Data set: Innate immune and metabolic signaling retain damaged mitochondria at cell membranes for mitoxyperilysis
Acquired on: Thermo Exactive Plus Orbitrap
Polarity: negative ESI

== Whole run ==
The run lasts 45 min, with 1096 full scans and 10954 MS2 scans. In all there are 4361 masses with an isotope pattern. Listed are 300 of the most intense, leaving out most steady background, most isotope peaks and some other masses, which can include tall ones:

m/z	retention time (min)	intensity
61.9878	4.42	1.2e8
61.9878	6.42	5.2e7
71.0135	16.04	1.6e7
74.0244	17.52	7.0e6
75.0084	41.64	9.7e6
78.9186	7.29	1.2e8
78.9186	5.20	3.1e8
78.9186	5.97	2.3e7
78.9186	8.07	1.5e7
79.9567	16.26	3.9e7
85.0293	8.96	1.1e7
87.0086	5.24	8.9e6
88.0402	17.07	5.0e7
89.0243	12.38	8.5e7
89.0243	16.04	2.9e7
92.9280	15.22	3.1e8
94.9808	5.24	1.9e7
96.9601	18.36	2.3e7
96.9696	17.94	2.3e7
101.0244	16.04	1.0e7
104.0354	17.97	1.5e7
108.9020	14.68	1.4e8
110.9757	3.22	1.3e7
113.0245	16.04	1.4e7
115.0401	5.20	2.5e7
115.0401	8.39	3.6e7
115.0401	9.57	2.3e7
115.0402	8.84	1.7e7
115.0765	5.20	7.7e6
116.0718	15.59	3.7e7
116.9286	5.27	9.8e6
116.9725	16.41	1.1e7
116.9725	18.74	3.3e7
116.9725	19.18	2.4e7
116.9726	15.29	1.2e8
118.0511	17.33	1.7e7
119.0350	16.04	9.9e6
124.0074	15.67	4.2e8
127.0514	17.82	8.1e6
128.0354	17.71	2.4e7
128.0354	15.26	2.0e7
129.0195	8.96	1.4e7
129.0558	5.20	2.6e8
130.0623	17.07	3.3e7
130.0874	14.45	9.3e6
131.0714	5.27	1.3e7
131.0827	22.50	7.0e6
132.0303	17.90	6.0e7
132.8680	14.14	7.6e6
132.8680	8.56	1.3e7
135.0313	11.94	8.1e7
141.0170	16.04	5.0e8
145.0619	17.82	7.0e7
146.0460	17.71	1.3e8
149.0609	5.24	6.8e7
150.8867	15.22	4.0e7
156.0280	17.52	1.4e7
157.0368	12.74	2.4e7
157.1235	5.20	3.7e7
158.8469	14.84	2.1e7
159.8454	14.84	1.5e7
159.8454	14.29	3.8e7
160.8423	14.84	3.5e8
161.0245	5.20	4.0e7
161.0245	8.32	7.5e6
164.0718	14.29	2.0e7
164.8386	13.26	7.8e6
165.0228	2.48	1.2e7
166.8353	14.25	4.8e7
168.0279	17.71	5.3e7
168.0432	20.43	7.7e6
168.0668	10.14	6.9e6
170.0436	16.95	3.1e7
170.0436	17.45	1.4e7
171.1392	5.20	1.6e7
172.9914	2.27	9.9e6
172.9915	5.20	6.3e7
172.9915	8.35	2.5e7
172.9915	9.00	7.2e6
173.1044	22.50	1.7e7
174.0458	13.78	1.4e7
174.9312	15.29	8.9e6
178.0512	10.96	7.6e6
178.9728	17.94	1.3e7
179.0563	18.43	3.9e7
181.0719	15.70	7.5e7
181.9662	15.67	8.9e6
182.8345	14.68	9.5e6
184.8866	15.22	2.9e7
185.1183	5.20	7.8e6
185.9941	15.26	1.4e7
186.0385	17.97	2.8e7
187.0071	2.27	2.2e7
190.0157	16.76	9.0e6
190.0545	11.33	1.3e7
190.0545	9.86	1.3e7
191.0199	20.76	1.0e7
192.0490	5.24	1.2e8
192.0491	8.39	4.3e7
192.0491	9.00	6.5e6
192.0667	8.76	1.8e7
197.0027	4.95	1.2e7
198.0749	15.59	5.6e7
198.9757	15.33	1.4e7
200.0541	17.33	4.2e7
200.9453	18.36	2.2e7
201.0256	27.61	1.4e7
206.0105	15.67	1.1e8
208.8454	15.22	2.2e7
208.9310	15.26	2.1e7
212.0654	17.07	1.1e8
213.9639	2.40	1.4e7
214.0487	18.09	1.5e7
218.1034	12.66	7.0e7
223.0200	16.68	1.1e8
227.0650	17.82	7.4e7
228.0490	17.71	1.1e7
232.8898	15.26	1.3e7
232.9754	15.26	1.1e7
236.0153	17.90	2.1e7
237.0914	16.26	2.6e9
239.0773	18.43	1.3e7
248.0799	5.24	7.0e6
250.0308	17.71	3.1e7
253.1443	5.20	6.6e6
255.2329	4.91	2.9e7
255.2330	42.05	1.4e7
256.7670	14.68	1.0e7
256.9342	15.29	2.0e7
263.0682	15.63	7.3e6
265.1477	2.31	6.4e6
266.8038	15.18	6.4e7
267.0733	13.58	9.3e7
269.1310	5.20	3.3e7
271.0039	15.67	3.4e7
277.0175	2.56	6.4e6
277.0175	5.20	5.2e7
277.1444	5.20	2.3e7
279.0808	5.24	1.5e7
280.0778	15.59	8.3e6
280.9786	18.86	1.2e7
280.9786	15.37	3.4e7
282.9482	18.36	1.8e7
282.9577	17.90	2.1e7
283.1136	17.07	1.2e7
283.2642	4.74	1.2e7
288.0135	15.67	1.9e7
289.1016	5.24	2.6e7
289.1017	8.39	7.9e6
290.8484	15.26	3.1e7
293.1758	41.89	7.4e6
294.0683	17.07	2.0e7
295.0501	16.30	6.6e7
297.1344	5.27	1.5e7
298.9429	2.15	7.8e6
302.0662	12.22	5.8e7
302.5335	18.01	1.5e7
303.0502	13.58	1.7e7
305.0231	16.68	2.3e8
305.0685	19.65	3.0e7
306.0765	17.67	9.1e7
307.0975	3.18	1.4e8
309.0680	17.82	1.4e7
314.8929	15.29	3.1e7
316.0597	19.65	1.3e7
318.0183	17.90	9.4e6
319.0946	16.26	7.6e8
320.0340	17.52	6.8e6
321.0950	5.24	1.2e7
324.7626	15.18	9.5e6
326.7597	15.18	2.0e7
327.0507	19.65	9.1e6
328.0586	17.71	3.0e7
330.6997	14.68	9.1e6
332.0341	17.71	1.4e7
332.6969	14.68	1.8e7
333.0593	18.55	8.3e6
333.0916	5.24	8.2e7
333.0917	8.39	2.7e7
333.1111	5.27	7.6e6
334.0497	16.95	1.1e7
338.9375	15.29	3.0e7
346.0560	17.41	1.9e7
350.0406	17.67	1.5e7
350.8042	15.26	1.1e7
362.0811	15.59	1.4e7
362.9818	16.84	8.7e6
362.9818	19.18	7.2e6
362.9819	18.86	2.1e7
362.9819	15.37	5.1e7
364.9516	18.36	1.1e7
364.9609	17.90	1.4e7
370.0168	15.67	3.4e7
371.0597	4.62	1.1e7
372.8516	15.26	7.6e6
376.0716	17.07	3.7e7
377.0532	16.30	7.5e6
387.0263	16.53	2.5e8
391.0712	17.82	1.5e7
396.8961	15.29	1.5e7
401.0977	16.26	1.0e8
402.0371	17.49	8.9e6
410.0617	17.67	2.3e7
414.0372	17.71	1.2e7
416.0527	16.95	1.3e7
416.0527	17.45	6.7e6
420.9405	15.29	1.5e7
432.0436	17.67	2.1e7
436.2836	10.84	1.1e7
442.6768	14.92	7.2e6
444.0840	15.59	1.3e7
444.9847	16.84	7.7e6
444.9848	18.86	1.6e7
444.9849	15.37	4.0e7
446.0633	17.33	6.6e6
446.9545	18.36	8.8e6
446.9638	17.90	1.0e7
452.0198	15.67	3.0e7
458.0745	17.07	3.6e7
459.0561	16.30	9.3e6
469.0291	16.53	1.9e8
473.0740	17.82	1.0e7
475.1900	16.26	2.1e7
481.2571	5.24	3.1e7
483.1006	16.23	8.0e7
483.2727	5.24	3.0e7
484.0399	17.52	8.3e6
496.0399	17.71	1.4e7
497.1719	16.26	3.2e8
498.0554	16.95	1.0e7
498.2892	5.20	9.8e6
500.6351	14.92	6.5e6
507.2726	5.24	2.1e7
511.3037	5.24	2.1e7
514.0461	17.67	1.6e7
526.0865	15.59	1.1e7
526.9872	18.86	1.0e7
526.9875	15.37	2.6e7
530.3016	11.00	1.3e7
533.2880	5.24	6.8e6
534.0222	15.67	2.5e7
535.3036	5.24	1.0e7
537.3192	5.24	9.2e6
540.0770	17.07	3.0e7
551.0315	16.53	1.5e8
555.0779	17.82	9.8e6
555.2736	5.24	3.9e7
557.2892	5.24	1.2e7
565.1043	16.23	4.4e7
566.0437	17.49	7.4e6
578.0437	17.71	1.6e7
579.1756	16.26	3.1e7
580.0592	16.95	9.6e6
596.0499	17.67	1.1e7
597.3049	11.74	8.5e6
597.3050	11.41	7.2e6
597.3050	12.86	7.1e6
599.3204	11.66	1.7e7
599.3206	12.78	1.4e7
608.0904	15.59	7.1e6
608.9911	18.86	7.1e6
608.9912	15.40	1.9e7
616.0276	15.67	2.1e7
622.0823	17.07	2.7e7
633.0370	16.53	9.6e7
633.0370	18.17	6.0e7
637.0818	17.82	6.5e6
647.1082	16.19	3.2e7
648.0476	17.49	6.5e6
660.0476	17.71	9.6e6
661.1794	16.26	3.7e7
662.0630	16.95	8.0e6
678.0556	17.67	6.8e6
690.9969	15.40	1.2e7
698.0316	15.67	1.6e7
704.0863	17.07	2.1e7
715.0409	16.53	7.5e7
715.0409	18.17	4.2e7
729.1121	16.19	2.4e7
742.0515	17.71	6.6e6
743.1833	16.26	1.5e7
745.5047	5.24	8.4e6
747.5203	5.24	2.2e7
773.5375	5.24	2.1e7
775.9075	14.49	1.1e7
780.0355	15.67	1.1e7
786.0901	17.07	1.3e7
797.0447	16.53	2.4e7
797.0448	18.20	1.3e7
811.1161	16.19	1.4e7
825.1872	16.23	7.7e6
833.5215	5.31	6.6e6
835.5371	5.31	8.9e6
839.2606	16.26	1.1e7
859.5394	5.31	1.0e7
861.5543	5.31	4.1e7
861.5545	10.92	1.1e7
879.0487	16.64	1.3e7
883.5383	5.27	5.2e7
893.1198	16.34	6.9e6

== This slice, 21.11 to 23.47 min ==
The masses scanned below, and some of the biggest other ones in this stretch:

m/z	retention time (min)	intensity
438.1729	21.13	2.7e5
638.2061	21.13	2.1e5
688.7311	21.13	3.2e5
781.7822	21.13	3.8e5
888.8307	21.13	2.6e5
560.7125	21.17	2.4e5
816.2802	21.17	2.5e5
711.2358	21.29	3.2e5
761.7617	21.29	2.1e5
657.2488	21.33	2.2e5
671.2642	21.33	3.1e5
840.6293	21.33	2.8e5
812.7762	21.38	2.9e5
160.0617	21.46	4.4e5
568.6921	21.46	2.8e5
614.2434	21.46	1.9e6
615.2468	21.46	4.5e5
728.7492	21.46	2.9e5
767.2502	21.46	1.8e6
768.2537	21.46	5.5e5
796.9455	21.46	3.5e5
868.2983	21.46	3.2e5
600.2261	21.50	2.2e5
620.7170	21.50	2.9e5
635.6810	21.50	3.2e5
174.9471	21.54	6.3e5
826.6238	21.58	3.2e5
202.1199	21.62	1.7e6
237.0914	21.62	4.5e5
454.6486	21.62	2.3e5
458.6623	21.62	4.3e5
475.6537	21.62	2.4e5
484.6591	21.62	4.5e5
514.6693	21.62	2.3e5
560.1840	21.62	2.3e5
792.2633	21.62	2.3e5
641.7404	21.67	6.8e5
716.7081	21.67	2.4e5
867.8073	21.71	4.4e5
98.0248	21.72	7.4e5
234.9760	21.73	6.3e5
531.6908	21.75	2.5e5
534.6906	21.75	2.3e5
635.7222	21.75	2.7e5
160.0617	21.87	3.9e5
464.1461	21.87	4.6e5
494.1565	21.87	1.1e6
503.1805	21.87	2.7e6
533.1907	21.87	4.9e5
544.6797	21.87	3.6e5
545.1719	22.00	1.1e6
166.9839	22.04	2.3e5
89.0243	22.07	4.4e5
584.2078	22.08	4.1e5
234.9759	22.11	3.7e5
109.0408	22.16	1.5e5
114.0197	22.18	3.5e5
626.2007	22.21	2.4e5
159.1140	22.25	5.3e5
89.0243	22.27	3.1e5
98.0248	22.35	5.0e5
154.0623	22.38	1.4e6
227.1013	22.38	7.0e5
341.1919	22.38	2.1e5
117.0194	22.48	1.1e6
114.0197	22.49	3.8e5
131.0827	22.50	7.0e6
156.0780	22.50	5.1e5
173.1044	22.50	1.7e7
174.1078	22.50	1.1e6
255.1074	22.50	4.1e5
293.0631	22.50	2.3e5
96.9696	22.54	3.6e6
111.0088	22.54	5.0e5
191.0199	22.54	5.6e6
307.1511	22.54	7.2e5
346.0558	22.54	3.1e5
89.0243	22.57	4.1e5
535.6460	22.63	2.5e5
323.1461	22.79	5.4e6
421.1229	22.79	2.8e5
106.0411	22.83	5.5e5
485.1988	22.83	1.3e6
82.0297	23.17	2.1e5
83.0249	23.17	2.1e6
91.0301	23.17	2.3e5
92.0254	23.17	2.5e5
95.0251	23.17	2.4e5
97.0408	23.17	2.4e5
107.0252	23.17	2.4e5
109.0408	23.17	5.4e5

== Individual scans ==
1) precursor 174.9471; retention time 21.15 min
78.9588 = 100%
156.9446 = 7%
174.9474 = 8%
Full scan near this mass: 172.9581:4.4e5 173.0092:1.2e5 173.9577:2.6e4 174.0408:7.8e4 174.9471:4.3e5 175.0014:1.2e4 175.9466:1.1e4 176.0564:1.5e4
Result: Reads as inorganic or metal-containing ion.

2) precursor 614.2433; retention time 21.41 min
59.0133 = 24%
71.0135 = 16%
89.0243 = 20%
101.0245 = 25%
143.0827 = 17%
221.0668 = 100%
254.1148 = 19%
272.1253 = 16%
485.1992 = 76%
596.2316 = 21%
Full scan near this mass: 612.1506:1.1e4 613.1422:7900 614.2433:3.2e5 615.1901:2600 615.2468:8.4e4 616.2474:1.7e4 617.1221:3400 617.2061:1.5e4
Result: Ion C23H40N3O16-, likely [M-H]- of C23H41N3O16; structure open.
Assigned peaks: 59.0133 C2H3O2-; 71.0135 C3H3O2-; 89.0243 C3H5O3-; 101.0245 C4H5O3-; 143.0827 C6H11N2O2-; 221.0668 C8H13O7-; 254.1148 C11H16N3O4-; 272.1253 C11H18N3O5-; 485.1992 C18H33N2O13-; 596.2316 C23H38N3O15-

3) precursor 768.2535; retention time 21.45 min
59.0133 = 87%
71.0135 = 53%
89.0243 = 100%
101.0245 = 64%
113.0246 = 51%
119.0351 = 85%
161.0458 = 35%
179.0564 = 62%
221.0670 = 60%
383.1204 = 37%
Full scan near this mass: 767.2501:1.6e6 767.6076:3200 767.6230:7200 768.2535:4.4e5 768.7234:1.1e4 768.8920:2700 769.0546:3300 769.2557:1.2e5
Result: Fragments with one fitting formula: 161.0458 C6H9O5-, 119.0351 C4H7O4-, 113.0246 C5H5O3-, 101.0245 C4H5O3-, 89.0243 C3H5O3-, 71.0135 C3H3O2-, 59.0133 C2H3O2-. No formula scored well. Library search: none.

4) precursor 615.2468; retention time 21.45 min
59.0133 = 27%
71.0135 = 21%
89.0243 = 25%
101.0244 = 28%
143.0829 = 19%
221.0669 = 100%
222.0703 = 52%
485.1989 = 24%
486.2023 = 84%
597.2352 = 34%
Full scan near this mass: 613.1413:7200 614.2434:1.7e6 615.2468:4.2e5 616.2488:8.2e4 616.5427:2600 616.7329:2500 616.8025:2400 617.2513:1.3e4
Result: Ion C23H40N3O16-, likely [M-H]- of C23H41N3O16; structure open. The selected precursor is its M+1 isotope peak.

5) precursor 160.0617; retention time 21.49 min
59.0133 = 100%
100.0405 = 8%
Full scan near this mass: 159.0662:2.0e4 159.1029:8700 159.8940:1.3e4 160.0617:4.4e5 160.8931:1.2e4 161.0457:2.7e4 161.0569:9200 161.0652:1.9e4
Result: Ion C6H10NO4-, likely [M-H]- of C6H11NO4; structure open.
Assigned peaks: 59.0133 C2H3O2-; 100.0405 C4H6NO2-
Candidates for C6H11NO4 [M-H]-, with the chance of each: N-acetyl-threonine, CC(=O)NC(C(=O)O)C(C)O (0.24); 4-[acetyl(hydroxy)amino]butanoic acid, CC(=O)N(O)CCCC(=O)O (0.09); O-acetyl-threonine, CC(=O)OC(C)C(N)C(=O)O (0.06); O-Acetyl-L-homoserine, CC(=O)OCCC(N)C(=O)O (0.05); none of these (0.56)

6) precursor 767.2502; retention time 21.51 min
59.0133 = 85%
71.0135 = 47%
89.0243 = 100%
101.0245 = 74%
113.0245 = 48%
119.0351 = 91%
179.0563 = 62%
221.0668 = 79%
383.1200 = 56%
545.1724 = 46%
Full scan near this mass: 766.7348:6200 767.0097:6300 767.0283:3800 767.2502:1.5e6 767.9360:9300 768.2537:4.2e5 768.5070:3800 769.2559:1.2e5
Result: The ion at 383.1200 would be the monomer if this is a proton-bound dimer. Fragments with one fitting formula: 119.0351 C4H7O4-, 113.0245 C5H5O3-, 101.0245 C4H5O3-, 89.0243 C3H5O3-, 71.0135 C3H3O2-. No formula scored well. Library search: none.

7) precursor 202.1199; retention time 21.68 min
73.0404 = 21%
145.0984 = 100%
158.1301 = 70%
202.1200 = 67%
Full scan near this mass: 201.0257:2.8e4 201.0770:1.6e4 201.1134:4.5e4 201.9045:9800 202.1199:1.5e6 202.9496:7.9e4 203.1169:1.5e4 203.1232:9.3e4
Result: [M-H]- of C8H17N3O3; probably GK dipeptide, NCCCCC(NC(=O)CN)C(=O)O or a near isomer.
Assigned peaks: 73.0404 C2H5N2O-; 145.0984 C6H13N2O2-; 158.1301 C7H16N3O-; 202.1200 C8H16N3O3- (precursor)

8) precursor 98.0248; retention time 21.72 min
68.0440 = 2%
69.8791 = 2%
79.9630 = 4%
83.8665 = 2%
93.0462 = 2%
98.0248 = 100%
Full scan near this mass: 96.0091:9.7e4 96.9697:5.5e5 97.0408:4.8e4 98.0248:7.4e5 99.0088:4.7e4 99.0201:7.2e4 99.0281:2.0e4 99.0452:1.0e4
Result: Best ion formula, uncertain: C4H4NO2-.

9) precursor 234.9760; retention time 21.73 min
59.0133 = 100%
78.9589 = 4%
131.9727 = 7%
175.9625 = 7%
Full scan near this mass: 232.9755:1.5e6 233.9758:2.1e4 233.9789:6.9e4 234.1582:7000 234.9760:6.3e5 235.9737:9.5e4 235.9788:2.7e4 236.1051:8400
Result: Fragments with one fitting formula: 59.0133 C2H3O2-. Formula candidates: C6H4ClN2O6- 0.22; C5H4N2O7P- 0.11. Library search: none.

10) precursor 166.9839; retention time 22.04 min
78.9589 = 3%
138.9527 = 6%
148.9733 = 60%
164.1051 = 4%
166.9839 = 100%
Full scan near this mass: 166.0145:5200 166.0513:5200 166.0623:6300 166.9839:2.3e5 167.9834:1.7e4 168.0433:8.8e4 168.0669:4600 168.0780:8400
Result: Likely iron adduct ion: FeC3H11O2S-. This scan alone may not settle the call.

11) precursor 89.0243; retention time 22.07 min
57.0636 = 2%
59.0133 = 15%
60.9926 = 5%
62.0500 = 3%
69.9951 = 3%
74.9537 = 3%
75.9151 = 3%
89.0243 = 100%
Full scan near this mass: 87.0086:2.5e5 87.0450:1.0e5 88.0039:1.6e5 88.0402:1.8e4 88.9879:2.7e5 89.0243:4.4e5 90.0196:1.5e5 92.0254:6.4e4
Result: Ion C3H5O3-, likely [M-H]- of C3H6O3; structure open.
Assigned peaks: 59.0133 C2H3O2-; 60.9926 CHO3-; 89.0243 C3H5O3- (precursor)

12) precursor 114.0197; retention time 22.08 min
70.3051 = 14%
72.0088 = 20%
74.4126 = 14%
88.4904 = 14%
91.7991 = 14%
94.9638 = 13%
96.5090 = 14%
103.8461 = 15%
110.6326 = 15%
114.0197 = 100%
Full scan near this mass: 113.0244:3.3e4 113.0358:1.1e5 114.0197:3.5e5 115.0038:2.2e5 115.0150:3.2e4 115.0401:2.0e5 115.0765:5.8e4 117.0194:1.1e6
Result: Ion formula C4H4NO3-; adduct and structure open. May be an in-source fragment. Some main peaks are unassigned, so the spectrum may be mixed.

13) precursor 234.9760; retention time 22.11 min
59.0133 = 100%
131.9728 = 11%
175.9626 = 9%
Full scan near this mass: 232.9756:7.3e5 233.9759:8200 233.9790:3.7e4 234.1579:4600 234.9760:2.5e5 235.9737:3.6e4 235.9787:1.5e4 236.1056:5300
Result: Fragments with one fitting formula: 59.0133 C2H3O2-. Formula candidates: C6H4ClN2O6- 0.26. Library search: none.

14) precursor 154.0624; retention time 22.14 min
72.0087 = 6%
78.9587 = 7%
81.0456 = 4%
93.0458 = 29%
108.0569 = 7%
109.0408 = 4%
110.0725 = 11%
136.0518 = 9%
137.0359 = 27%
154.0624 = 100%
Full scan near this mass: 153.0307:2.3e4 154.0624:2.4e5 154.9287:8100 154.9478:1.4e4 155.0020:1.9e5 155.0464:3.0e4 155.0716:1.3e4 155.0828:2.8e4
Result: Putatively histidine (C6H9N3O2, [M-H]-): NC(Cc1cnc[nH]1)C(=O)O.
Assigned peaks: 72.0087 C2H2NO2-; 81.0456 C4H5N2- (*Cc1cnc[nH]1); 93.0458 C5H5N2-; 108.0569 C5H6N3-; 109.0408 C5H5N2O-; 110.0725 C5H8N3-; 136.0518 C6H6N3O-; 137.0359 C6H5N2O2-; 154.0624 C6H8N3O2- (precursor)

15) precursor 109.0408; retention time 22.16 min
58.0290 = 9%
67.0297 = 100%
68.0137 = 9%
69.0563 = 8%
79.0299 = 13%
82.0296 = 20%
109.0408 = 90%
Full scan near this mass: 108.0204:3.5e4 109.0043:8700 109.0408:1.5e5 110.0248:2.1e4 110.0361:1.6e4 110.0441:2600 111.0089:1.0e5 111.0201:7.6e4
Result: Formula C5H6N2O ([M-H]-), rings plus double bonds: 4. No structure assigned.
Assigned peaks: 67.0297 C3H3N2-; 68.0137 C3H2NO-; 79.0299 C4H3N2-; 82.0296 C4H4NO-; 109.0408 C5H5N2O- (precursor)

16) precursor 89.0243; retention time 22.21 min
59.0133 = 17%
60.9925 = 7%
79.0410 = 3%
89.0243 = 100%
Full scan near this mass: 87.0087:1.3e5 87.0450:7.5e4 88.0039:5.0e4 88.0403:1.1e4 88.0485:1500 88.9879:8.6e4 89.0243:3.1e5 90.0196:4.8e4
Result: Ion C3H5O3-, likely [M-H]- of C3H6O3; structure open. This scan alone may not settle the call.
Assigned peaks: 59.0133 C2H3O2-; 60.9925 CHO3-; 89.0243 C3H5O3- (precursor)
Candidates for C3H6O3 [M-H]-, with the chance of each: Glyceraldehyde, O=CC(O)CO (0.14); 3-hydroxypropionic acid, O=C(O)CCO (0.06); oxetane-3,3-diol, OC1(O)COC1 (0.04); none of these (0.76)

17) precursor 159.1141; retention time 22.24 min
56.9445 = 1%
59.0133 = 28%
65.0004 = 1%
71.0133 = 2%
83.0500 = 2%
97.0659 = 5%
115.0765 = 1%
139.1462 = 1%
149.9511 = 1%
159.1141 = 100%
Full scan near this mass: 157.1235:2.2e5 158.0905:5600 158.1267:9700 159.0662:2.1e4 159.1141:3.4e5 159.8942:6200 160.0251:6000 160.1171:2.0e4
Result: Ion C7H15N2O2-, likely [M-H]- of C7H16N2O2; structure open.
Assigned peaks: 59.0133 C2H3O2-; 71.0133 C3H3O2-; 83.0500 C5H7O-; 97.0659 C6H9O-; 115.0765 C6H11O2-; 159.1141 C7H15N2O2- (precursor)

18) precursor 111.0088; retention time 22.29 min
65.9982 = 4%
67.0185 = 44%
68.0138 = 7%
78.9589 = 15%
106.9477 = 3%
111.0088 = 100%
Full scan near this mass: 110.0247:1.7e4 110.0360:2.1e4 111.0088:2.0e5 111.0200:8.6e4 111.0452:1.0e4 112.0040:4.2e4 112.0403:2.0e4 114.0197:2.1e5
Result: Ion C5H3O3-, likely [M-H]- of C5H4O3; structure open.
Assigned peaks: 67.0185 C4H3O-; 111.0088 C5H3O3- (precursor)
Candidates for C5H4O3 [M-H]-, with the chance of each: 3-Furoic acid, O=C(O)c1ccoc1 (0.14); 2-Furoic acid, O=C(O)c1ccco1 (0.07); 5-oxo-2H-furan-3-carbaldehyde, O=CC1=CC(=O)OC1 (0.05); Itaconic anhydride, C=C1CC(=O)OC1=O (0.03); none of these (0.71)

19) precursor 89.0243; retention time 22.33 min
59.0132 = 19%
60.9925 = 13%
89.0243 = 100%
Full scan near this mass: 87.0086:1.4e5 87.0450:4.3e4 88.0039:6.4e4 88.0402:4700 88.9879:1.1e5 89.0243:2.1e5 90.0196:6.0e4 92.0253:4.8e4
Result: Ion C3H5O3-, likely [M-H]- of C3H6O3; structure open. This scan alone may not settle the call.
Assigned peaks: 59.0132 C2H3O2-; 60.9925 CHO3-; 89.0243 C3H5O3- (precursor)
Candidates for C3H6O3 [M-H]-, with the chance of each: Glyceraldehyde, O=CC(O)CO (0.14); 3-hydroxypropionic acid, O=C(O)CCO (0.06); oxetane-3,3-diol, OC1(O)COC1 (0.04); none of these (0.76)

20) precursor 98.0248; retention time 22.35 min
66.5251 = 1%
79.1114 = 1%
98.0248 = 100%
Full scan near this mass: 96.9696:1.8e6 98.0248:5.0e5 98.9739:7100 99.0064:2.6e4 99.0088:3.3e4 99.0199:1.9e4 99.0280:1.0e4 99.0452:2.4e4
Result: Ion formula C4H4NO2-; adduct and structure open. This scan alone may not settle the call.

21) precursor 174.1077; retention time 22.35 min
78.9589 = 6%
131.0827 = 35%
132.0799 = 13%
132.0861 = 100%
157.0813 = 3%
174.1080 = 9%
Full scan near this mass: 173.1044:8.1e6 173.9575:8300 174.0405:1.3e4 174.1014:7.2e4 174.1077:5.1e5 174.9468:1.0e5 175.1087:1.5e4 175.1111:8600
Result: Ion formula C6H13N4O2-; adduct and structure open. The selected precursor is its M+1 isotope peak.

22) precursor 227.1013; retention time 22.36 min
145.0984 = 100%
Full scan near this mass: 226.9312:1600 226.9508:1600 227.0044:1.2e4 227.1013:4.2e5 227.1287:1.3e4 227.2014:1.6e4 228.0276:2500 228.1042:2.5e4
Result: Ion C8H16N2NaO4-, likely [M-H+HCOONa]- of C7H16N2O2; structure open. This ion alone may not settle the call.
Assigned peaks: 145.0984 C6H13N2O2-

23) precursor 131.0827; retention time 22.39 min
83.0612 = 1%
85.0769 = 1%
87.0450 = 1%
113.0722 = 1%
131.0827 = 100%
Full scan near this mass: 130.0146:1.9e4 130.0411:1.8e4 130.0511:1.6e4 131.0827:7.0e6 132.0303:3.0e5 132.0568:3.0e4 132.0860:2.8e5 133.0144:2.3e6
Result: Ion formula C5H11N2O2-; adduct and structure open. Class: Carboxylic acids and derivatives.
Assigned peaks: 83.0612 C4H7N2-; 85.0769 C4H9N2-; 87.0450 C4H7O2-; 113.0722 C5H9N2O-; 131.0827 C5H11N2O2- (precursor)

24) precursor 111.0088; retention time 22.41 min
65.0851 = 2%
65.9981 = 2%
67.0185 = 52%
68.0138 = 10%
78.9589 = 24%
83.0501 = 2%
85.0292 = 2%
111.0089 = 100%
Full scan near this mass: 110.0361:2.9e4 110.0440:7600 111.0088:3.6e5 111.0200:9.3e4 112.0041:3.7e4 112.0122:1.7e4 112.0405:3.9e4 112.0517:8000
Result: Ion C5H3O3-, likely [M-H]- of C5H4O3; structure open.
Assigned peaks: 67.0185 C4H3O-; 111.0089 C5H3O3- (precursor)
Candidates for C5H4O3 [M-H]-, with the chance of each: 3-Furoic acid, O=C(O)c1ccoc1 (0.14); 2-Furoic acid, O=C(O)c1ccco1 (0.07); 5-oxo-2H-furan-3-carbaldehyde, O=CC1=CC(=O)OC1 (0.05); Itaconic anhydride, C=C1CC(=O)OC1=O (0.03); none of these (0.71)

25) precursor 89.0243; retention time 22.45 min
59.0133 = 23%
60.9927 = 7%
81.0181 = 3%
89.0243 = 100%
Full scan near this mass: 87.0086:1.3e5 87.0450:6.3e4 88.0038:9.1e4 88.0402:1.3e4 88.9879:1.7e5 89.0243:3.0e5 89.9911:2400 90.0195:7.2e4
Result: Ion C3H5O3-, likely [M-H]- of C3H6O3; structure open.
Assigned peaks: 59.0133 C2H3O2-; 60.9927 CHO3-; 89.0243 C3H5O3- (precursor)
Candidates for C3H6O3 [M-H]-, with the chance of each: oxetane-2,2-diol, OC1(O)CCO1 (0.18); 3-hydroxypropionic acid, O=C(O)CCO (0.08); Methoxyacetic acid, COCC(=O)O (0.08); 2-(hydroxymethyl)oxiran-2-ol, OCC1(O)CO1 (0.06); none of these (0.60)

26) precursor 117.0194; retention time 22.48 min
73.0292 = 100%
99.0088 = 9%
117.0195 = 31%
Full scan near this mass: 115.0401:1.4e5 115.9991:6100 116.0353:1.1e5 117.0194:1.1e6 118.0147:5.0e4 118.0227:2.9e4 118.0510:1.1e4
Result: Likely Succinic acid, O=C(O)CCC(=O)O (C4H6O4, [M-H]-).
Assigned peaks: 73.0292 C3H5O2-; 99.0088 C4H3O3-; 117.0195 C4H5O4- (precursor)
Candidates for C4H6O4 [M-H]-, with the chance of each: Succinic acid, O=C(O)CCC(=O)O (0.78); none of these (0.22)

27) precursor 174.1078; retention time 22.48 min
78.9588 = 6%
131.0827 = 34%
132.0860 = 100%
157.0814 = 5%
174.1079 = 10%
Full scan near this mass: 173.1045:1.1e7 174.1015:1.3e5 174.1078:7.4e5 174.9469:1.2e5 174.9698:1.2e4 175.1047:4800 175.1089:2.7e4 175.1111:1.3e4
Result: Ion formula C6H13N4O2-; adduct and structure open. The selected precursor is its M+1 isotope peak.

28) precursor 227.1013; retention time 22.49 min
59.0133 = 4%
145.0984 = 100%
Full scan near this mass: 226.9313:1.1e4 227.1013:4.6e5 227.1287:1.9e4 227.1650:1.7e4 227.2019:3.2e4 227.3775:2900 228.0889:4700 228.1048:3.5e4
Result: Ion C8H16N2NaO4-, likely [M-H+HCOONa]- of C7H16N2O2; structure open. This ion alone may not settle the call.
Assigned peaks: 145.0984 C6H13N2O2-

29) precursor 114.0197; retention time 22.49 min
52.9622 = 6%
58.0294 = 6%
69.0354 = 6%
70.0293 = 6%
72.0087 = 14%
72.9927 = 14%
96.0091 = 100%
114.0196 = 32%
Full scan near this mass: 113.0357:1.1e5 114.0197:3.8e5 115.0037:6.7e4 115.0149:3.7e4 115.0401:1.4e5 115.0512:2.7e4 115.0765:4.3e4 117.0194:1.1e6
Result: Ion formula C4H4NO3-; adduct and structure open.
Assigned peaks: 58.0294 C2H4NO-; 70.0293 C3H4NO-; 72.0087 C2H2NO2-; 72.9927 C2HO3-; 96.0091 C4H2NO2-; 114.0196 C4H4NO3- (precursor)

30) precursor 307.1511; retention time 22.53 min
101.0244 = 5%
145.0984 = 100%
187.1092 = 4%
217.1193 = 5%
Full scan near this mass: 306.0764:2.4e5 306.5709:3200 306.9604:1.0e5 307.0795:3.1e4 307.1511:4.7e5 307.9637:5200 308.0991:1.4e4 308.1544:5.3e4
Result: Ion formula C12H23N2O7-; adduct and structure open.
Assigned peaks: 101.0244 C4H5O3-; 145.0984 C6H13N2O2-; 217.1193 C9H17N2O4-

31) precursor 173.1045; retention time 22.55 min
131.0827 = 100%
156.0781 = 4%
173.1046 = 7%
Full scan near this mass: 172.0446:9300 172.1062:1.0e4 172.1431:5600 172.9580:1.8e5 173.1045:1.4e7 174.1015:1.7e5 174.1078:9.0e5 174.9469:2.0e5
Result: C6H14N4O2, seen as [M-H]-; assigned to Arginine, NC(N)=NCCCC(N)C(=O)O. Class: Carboxylic acids and derivatives.
Assigned peaks: 131.0827 C5H11N2O2-; 173.1046 C6H13N4O2- (precursor)
Candidates for C6H14N4O2 [M-H]-, with the chance of each: Arginine, NC(N)=NCCCC(N)C(=O)O (0.92); none of these (0.08)

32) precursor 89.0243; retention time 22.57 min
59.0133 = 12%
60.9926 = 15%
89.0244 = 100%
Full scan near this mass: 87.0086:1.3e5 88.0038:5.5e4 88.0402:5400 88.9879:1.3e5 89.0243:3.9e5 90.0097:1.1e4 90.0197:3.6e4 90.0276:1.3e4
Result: Best ion formula, uncertain: C3H5O3-.
Assigned peaks: 59.0133 C2H3O2-; 60.9926 CHO3-; 89.0244 C3H5O3- (precursor)
Candidates for C3H6O3 [M-H]-, with the chance of each: Methoxyacetic acid, COCC(=O)O (0.08); oxetane-2,2-diol, OC1(O)CCO1 (0.07); 3-hydroxypropionic acid, O=C(O)CCO (0.05); oxetane-2,3-diol, OC1COC1O (0.04); Glyceraldehyde, O=CC(O)CO (0.04); none of these (0.72)

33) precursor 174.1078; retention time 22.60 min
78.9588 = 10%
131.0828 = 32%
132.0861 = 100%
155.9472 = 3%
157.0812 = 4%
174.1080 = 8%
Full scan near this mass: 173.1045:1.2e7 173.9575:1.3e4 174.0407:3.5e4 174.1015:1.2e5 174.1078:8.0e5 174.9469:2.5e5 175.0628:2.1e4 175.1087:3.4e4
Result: Ion formula C6H13N4O2-; adduct and structure open. The selected precursor is its M+1 isotope peak.

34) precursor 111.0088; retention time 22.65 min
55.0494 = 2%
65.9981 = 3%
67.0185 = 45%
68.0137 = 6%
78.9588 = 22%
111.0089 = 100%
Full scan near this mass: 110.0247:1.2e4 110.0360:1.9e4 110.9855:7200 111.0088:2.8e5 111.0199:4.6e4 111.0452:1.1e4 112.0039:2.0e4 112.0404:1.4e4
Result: Ion C5H3O3-, likely [M-H]- of C5H4O3; structure open.
Assigned peaks: 67.0185 C4H3O-; 111.0089 C5H3O3- (precursor)
Candidates for C5H4O3 [M-H]-, with the chance of each: 3-Furoic acid, O=C(O)c1ccoc1 (0.14); 2-Furoic acid, O=C(O)c1ccco1 (0.07); 5-oxo-2H-furan-3-carbaldehyde, O=CC1=CC(=O)OC1 (0.05); Itaconic anhydride, C=C1CC(=O)OC1=O (0.03); none of these (0.71)

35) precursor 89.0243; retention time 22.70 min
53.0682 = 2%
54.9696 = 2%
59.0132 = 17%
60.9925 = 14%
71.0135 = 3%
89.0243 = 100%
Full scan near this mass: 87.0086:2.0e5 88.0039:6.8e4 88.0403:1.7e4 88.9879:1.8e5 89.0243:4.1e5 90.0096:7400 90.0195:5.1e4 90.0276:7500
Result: Ion C3H5O3-, likely [M-H]- of C3H6O3; structure open.
Assigned peaks: 59.0132 C2H3O2-; 60.9925 CHO3-; 71.0135 C3H3O2-; 89.0243 C3H5O3- (precursor)
Candidates for C3H6O3 [M-H]-, with the chance of each: 3-hydroxypropionic acid, O=C(O)CCO (0.49); Dihydroxyacetone, O=C(CO)CO (0.14); oxetane-2,2-diol, OC1(O)CCO1 (0.03); none of these (0.34)

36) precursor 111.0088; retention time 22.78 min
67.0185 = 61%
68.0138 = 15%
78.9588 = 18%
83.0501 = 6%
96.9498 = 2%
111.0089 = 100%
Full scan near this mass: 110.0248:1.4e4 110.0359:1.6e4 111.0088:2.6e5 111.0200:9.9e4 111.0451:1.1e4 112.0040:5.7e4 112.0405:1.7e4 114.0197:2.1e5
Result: Ion C5H3O3-, likely [M-H]- of C5H4O3; structure open.
Assigned peaks: 67.0185 C4H3O-; 111.0089 C5H3O3- (precursor)
Candidates for C5H4O3 [M-H]-, with the chance of each: 3-Furoic acid, O=C(O)c1ccoc1 (0.14); 2-Furoic acid, O=C(O)c1ccco1 (0.07); 5-oxo-2H-furan-3-carbaldehyde, O=CC1=CC(=O)OC1 (0.05); Itaconic anhydride, C=C1CC(=O)OC1=O (0.03); none of these (0.71)

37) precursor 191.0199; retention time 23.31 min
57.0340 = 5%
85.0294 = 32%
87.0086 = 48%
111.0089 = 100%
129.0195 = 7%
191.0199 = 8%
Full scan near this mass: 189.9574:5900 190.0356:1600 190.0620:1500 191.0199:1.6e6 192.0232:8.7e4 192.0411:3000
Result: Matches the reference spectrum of Citric acid. Formula C6H8O7, ion [M-H]-, structure O=C(O)CC(O)(CC(=O)O)C(=O)O.
Assigned peaks: 57.0340 C3H5O-; 85.0294 C4H5O2-; 87.0086 C3H3O3-; 111.0089 C5H3O3-; 129.0195 C5H5O4-; 191.0199 C6H7O7- (precursor)

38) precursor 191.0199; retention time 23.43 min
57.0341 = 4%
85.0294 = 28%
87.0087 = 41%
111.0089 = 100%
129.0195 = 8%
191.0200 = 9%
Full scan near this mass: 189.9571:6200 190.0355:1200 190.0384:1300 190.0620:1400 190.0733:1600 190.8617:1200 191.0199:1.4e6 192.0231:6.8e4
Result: [M-H]- of Citric acid (C6H8O7); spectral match. O=C(O)CC(O)(CC(=O)O)C(=O)O Regioisomers cannot be ruled out by MS2.
Assigned peaks: 57.0341 C3H5O-; 85.0294 C4H5O2-; 87.0087 C3H3O3-; 111.0089 C5H3O3-; 129.0195 C5H5O4-; 191.0200 C6H7O7- (precursor)

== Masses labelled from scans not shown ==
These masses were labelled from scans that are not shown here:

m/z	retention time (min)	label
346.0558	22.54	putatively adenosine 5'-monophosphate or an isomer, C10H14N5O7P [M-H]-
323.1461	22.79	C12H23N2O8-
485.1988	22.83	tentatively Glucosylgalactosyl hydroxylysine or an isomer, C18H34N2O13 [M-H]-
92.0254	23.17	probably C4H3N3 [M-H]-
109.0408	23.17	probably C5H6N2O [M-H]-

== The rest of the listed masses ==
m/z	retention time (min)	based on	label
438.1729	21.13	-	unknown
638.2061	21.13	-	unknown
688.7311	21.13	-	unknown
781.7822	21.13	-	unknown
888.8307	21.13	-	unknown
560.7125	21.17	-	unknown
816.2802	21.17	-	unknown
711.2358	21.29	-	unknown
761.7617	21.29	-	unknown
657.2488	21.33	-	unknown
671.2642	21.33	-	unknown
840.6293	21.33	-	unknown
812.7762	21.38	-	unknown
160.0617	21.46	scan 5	probably C6H11NO4 [M-H]-
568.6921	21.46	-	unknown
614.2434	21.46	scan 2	probably C23H41N3O16 [M-H]-
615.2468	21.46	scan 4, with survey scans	probably an isotope peak of 614.2434
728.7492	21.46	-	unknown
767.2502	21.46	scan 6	unknown
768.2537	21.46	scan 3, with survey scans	probably an isotope peak of 767.2502
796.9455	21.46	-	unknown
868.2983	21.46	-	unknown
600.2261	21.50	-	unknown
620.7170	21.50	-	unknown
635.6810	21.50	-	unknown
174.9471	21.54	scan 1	probably an inorganic or metal-containing ion
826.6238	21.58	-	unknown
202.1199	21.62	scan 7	likely GK dipeptide or an isomer, C8H17N3O3 [M-H]-
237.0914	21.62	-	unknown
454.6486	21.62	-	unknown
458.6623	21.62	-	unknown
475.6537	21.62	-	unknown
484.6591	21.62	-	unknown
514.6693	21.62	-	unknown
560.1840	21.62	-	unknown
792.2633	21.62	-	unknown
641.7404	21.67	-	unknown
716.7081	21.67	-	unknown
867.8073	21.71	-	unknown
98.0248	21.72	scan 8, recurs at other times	tentatively C4H4NO2- (perhaps background, or a peak's tail)
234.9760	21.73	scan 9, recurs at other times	unknown (perhaps background, or a peak's tail)
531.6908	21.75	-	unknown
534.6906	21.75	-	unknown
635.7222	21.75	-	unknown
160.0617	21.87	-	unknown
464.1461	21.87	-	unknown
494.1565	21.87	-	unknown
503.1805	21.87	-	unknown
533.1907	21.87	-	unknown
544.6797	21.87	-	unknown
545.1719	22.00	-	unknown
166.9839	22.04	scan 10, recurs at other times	probably an iron adduct ion (perhaps background, or a peak's tail)
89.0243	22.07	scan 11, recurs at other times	probably C3H6O3 [M-H]- (perhaps background, or a peak's tail)
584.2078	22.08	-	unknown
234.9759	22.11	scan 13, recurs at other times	unknown (perhaps background, or a peak's tail)
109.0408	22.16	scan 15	probably C5H6N2O [M-H]-
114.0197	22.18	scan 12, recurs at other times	probably C4H4NO3- (the spectrum may be mixed) (perhaps background, or a peak's tail)
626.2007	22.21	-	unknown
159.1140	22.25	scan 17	probably C7H16N2O2 [M-H]-
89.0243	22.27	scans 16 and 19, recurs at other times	probably C3H6O3 [M-H]- (perhaps background, or a peak's tail)
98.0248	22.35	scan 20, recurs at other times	probably C4H4NO2- (perhaps background, or a peak's tail)
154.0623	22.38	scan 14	putatively histidine, C6H9N3O2 [M-H]-
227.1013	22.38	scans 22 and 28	probably C7H16N2O2 [M-H+HCOONa]-
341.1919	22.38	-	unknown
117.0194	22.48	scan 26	likely Succinic acid, C4H6O4 [M-H]-
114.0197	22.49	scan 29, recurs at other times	C4H4NO3- (perhaps background, or a peak's tail)
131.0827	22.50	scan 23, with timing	C5H11N2O2-, probably an in-source fragment of the molecule that gives 173.1044 (Arginine)
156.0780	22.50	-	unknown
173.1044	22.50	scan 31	Arginine, C6H14N4O2 [M-H]-
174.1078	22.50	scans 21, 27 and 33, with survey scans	probably an isotope peak of 173.1044
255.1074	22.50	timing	probably [M-H+CH3COONa]- of the molecule that gives 173.1044 (Arginine)
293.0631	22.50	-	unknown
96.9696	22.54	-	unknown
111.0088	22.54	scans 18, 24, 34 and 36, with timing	C5H3O3-, probably an in-source fragment of the molecule that gives 191.0199 (putatively Citric acid)
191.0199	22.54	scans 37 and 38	putatively Citric acid, C6H8O7 [M-H]-
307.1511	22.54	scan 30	C12H23N2O7-
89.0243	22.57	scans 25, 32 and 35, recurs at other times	probably C3H6O3 [M-H]- (perhaps background, or a peak's tail)
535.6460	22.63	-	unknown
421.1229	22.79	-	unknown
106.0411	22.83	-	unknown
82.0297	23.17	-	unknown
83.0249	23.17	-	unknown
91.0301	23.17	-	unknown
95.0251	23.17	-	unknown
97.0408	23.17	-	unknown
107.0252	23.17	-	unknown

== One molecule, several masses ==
- At 22.50 min, 3 masses probably come from one molecule, Arginine (C6H14N4O2): 173.1044 [M-H]-, 255.1074 [M-H+CH3COONa]- and 131.0827 fragment.
- At 22.54 min, 2 masses probably come from one molecule, putatively Citric acid (C6H8O7): 191.0199 [M-H]- and 111.0088 fragment.